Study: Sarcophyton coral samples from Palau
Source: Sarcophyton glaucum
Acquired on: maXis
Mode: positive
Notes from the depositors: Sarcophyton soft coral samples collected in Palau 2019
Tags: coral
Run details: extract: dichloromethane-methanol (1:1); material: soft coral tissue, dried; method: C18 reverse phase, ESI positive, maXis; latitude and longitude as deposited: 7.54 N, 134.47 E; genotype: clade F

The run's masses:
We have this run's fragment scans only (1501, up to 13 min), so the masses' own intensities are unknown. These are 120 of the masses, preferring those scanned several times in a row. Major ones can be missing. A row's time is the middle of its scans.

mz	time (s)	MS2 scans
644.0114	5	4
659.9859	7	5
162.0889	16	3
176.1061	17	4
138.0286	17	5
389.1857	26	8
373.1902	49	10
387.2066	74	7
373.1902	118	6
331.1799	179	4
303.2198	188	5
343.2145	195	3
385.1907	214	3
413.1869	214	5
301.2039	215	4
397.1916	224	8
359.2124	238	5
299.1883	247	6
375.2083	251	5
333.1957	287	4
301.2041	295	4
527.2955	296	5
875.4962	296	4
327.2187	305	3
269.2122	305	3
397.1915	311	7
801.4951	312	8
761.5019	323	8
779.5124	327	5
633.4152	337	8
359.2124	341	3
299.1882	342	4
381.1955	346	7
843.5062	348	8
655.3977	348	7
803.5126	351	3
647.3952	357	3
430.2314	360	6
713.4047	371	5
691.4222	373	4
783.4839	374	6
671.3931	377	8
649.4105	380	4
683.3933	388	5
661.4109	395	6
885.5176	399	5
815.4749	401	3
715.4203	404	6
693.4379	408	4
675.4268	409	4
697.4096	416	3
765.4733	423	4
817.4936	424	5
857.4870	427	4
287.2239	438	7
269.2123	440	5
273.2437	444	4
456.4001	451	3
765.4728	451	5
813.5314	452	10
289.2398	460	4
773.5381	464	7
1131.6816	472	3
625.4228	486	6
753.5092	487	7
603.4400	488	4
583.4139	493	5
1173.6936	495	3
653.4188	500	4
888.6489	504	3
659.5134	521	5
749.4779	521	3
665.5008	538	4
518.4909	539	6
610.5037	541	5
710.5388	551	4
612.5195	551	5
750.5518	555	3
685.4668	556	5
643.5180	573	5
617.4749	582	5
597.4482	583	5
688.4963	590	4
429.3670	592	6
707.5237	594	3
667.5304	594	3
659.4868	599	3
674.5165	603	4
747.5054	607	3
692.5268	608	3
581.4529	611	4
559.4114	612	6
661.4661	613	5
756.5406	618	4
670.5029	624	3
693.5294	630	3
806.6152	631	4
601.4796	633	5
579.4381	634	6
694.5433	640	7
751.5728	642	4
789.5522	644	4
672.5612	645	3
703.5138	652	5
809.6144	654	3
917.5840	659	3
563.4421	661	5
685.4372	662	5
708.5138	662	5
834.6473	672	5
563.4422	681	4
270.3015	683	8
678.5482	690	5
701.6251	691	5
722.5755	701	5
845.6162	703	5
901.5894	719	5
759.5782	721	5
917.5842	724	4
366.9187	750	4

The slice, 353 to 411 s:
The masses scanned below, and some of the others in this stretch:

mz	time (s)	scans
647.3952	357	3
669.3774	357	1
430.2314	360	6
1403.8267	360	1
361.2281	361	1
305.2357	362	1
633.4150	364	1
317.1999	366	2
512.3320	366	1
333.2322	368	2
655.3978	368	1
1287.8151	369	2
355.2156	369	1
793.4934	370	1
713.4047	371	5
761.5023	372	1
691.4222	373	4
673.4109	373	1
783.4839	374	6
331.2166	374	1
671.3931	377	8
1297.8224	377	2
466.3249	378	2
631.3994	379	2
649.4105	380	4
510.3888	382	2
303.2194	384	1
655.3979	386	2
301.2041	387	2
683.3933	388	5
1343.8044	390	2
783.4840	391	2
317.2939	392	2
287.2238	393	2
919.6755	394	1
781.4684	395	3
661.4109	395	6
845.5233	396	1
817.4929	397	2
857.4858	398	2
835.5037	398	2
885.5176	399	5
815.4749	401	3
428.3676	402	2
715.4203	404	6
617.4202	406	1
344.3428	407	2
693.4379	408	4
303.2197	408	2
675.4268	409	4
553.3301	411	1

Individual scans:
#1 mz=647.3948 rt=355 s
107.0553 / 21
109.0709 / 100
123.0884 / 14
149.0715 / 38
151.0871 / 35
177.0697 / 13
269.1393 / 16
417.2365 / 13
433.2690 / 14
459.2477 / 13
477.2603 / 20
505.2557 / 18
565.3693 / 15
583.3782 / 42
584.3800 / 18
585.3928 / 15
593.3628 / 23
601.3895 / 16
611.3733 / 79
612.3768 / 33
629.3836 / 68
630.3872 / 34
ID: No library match. No formula scored well. Precursor loses H2O to 629.3836, 2 H2O to 611.3733, 3 H2O to 593.3628, CH2O2 + H2O to 583.3782. Low-mass fragments fit 151.0871 C8H11N2O+.

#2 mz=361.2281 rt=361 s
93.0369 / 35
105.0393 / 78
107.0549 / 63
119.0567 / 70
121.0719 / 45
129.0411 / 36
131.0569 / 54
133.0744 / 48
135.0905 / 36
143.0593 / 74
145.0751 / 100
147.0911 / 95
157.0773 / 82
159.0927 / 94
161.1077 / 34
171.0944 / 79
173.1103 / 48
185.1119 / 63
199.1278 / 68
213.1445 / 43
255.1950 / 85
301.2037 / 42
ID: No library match. No formula scored well. Low-mass fragments fit 161.1077 C10H13N2+, 147.0911 C9H11N2+.

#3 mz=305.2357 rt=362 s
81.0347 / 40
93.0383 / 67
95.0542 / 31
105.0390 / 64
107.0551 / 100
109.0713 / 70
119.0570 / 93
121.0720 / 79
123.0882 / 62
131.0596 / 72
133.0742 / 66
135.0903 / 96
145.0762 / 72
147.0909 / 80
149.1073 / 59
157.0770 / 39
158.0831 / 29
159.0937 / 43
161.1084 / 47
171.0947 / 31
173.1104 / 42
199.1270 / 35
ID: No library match. No formula scored well. Low-mass fragments fit 145.0762 C9H9N2+.

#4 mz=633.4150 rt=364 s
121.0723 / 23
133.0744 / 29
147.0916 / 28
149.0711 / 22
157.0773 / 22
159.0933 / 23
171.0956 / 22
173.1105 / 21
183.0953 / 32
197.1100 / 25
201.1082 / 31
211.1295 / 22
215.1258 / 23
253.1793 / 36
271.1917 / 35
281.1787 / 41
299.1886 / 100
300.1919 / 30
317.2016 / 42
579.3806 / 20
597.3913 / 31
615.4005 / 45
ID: Best ion formula, uncertain: C40H57O6+. This ion alone may not settle the call. Some main peaks are unassigned, so the spectrum may be mixed.

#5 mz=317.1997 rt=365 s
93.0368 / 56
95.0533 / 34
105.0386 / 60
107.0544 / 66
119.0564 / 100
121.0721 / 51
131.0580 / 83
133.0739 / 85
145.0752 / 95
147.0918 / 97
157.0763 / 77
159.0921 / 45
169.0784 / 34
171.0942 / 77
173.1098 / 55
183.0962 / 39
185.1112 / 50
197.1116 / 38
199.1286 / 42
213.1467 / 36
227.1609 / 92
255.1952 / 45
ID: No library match. No formula scored well. Low-mass fragments fit 159.0921 C10H11N2+, 157.0763 C10H9N2+, 147.0918 C9H11N2+. Often a marker: 159.0921 (tryptophan immonium); isomers are possible.

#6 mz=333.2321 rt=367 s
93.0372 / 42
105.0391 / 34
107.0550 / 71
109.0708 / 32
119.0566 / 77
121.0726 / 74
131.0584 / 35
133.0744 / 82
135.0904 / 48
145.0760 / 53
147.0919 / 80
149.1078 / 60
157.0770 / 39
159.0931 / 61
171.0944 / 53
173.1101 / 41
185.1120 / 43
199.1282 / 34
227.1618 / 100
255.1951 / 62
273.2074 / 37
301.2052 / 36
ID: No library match. No formula scored well. Precursor loses CH4O to 301.2052. Low-mass fragments fit 149.1078 C9H13N2+, 147.0919 C9H11N2+, 145.0760 C9H9N2+.

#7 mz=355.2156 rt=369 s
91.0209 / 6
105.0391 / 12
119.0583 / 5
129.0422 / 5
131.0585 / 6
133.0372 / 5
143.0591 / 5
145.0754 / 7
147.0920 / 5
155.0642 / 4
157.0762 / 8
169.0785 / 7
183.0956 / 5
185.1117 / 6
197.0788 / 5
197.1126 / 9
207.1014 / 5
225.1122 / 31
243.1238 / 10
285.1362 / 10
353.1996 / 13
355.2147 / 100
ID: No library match. No formula scored well. Low-mass fragments fit 157.0762 C10H9N2+, 147.0920 C9H11N2+.

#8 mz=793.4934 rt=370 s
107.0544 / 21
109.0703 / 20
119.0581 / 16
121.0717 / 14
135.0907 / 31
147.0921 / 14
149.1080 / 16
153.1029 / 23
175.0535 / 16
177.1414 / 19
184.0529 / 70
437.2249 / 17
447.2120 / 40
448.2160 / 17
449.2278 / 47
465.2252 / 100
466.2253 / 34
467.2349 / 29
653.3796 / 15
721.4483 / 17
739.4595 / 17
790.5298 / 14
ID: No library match. No formula scored well. Precursor loses 3 H2O to 739.4595. Low-mass fragments fit 147.0921 C9H11N2+.

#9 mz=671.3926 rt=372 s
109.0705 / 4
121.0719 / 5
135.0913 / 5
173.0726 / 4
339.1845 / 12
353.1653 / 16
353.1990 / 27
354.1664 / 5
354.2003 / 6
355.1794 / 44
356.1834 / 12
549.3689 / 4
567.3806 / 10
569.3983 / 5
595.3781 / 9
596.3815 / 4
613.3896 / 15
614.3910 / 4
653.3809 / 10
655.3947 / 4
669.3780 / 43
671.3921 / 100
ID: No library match. No formula scored well. Precursor loses H2O to 653.3809. Low-mass fragments fit 135.0913 C8H11N2+.

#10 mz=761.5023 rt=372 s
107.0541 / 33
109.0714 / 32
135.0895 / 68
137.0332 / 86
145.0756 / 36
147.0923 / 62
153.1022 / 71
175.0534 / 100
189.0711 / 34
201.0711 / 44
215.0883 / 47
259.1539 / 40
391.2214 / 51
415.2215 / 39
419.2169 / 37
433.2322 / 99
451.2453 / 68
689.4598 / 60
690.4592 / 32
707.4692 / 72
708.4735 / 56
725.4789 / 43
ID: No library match. No formula scored well. Precursor loses 2 H2O to 725.4789, 3 H2O to 707.4692. Low-mass fragments fit 153.1022 C8H13N2O+, 147.0923 C9H11N2+, 145.0756 C9H9N2+.

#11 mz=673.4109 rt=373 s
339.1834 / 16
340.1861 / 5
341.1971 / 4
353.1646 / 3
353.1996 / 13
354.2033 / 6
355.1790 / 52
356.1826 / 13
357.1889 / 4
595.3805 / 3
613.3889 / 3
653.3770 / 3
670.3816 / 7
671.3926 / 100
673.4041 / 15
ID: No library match. Candidate ion formulas, none certain: C34H61N2O9S+ 0.43.

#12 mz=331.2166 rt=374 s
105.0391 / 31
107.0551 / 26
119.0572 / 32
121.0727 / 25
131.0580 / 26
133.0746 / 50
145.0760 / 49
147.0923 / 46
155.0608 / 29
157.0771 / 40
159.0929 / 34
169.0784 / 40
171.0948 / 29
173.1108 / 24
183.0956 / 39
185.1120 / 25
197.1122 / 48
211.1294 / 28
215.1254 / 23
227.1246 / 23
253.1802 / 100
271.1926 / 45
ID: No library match. No formula scored well. Low-mass fragments fit 155.0608 C10H7N2+, 147.0923 C9H11N2+, 145.0760 C9H9N2+.

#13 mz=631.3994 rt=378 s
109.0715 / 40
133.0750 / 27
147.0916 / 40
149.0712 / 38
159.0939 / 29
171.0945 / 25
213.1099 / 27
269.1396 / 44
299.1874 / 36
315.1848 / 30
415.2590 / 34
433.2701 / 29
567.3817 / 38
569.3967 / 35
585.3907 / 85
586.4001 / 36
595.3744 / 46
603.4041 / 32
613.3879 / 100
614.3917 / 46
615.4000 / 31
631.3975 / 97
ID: Best ion formula, uncertain: C40H55O6+. This ion alone may not settle the call.

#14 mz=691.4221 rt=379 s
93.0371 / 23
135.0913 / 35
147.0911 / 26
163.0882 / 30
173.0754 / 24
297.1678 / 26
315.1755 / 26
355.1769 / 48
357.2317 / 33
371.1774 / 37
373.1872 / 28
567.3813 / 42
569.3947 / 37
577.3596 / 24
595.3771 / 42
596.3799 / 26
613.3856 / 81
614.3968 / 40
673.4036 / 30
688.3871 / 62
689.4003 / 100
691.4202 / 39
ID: Best ion formula, uncertain: C42H59O8+. This scan alone may not settle the call.

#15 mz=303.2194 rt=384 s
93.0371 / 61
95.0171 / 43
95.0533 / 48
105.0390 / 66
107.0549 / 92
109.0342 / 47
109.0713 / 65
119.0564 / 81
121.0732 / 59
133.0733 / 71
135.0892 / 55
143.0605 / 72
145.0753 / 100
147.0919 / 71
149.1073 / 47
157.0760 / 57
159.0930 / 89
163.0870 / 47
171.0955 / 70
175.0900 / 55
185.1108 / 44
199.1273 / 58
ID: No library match. No formula scored well. Low-mass fragments fit 157.0760 C10H9N2+, 149.1073 C9H13N2+, 147.0919 C9H11N2+, 143.0605 C9H7N2+.

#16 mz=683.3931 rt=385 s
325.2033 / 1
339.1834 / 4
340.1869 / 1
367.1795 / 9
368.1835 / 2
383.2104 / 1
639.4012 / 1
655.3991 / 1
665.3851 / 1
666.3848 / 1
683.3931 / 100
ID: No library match. No formula scored well.

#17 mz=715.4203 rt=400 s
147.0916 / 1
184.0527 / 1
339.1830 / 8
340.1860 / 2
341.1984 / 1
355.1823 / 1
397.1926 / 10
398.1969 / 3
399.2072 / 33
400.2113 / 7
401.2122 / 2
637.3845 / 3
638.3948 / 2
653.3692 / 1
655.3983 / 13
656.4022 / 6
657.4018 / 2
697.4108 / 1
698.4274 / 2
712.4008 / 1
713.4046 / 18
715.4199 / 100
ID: Best ion formula, uncertain: C42H60NaO8+. This ion alone may not settle the call.

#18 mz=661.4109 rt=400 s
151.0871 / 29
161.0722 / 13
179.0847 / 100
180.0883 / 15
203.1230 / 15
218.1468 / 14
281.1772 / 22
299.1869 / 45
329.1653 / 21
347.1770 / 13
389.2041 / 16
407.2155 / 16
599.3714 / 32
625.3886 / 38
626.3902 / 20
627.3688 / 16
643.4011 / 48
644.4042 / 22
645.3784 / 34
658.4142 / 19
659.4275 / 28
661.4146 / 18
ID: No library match. No formula scored well. Precursor loses 2 H2O to 625.3886. Low-mass fragments fit 151.0871 C8H11N2O+.

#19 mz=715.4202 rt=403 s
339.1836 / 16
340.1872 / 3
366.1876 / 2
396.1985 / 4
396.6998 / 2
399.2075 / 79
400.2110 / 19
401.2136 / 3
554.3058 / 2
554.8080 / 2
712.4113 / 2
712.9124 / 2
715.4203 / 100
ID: Best ion formula, uncertain: C42H60NaO8+. This ion alone may not settle the call.

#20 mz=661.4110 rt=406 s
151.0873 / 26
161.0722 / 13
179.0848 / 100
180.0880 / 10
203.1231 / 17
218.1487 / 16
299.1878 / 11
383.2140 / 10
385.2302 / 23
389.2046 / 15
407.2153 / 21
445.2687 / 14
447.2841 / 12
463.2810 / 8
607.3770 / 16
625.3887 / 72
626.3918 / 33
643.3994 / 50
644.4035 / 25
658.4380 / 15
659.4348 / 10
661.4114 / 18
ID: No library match. No formula scored well. Precursor loses H2O to 643.3994, 2 H2O to 625.3887, 3 H2O to 607.3770.

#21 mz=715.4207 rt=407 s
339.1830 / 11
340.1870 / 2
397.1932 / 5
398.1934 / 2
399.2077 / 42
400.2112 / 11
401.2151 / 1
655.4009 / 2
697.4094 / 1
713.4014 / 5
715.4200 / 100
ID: Best ion formula, uncertain: C42H60NaO8+. This ion alone may not settle the call.

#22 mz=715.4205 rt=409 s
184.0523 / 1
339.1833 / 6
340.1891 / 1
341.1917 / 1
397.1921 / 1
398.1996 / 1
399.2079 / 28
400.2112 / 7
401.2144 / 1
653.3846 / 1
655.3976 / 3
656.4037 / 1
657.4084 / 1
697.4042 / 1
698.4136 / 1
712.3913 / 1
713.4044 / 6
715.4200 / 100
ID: Best ion formula, uncertain: C42H60NaO8+. This ion alone may not settle the call.

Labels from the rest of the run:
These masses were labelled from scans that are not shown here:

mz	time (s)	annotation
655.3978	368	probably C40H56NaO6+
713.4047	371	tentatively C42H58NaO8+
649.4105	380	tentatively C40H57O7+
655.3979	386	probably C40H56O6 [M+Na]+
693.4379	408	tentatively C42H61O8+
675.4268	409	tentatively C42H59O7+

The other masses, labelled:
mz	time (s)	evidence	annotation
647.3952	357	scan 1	unassigned
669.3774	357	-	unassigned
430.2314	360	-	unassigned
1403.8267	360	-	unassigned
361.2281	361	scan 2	unassigned
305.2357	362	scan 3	unassigned
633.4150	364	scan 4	tentatively C40H57O6+ (the spectrum may be mixed)
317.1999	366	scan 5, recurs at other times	unassigned (perhaps background, or a peak's tail)
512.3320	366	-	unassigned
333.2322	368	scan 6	unassigned
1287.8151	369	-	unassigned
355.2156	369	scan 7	unassigned
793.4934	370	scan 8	unassigned
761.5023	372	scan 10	unassigned
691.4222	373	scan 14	tentatively C42H59O8+
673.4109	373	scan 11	unassigned
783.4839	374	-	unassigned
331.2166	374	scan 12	unassigned
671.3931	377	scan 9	unassigned
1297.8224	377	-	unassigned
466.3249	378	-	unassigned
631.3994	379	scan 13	tentatively C40H55O6+
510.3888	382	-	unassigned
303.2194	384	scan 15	unassigned
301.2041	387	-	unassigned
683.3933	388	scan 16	unassigned
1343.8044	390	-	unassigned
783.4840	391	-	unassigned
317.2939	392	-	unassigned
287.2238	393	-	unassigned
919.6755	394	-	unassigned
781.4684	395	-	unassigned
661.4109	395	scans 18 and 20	unassigned
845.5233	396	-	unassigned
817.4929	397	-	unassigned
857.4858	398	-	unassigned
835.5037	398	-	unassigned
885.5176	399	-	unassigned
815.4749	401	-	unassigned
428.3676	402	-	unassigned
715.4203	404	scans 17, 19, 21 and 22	tentatively C42H60NaO8+
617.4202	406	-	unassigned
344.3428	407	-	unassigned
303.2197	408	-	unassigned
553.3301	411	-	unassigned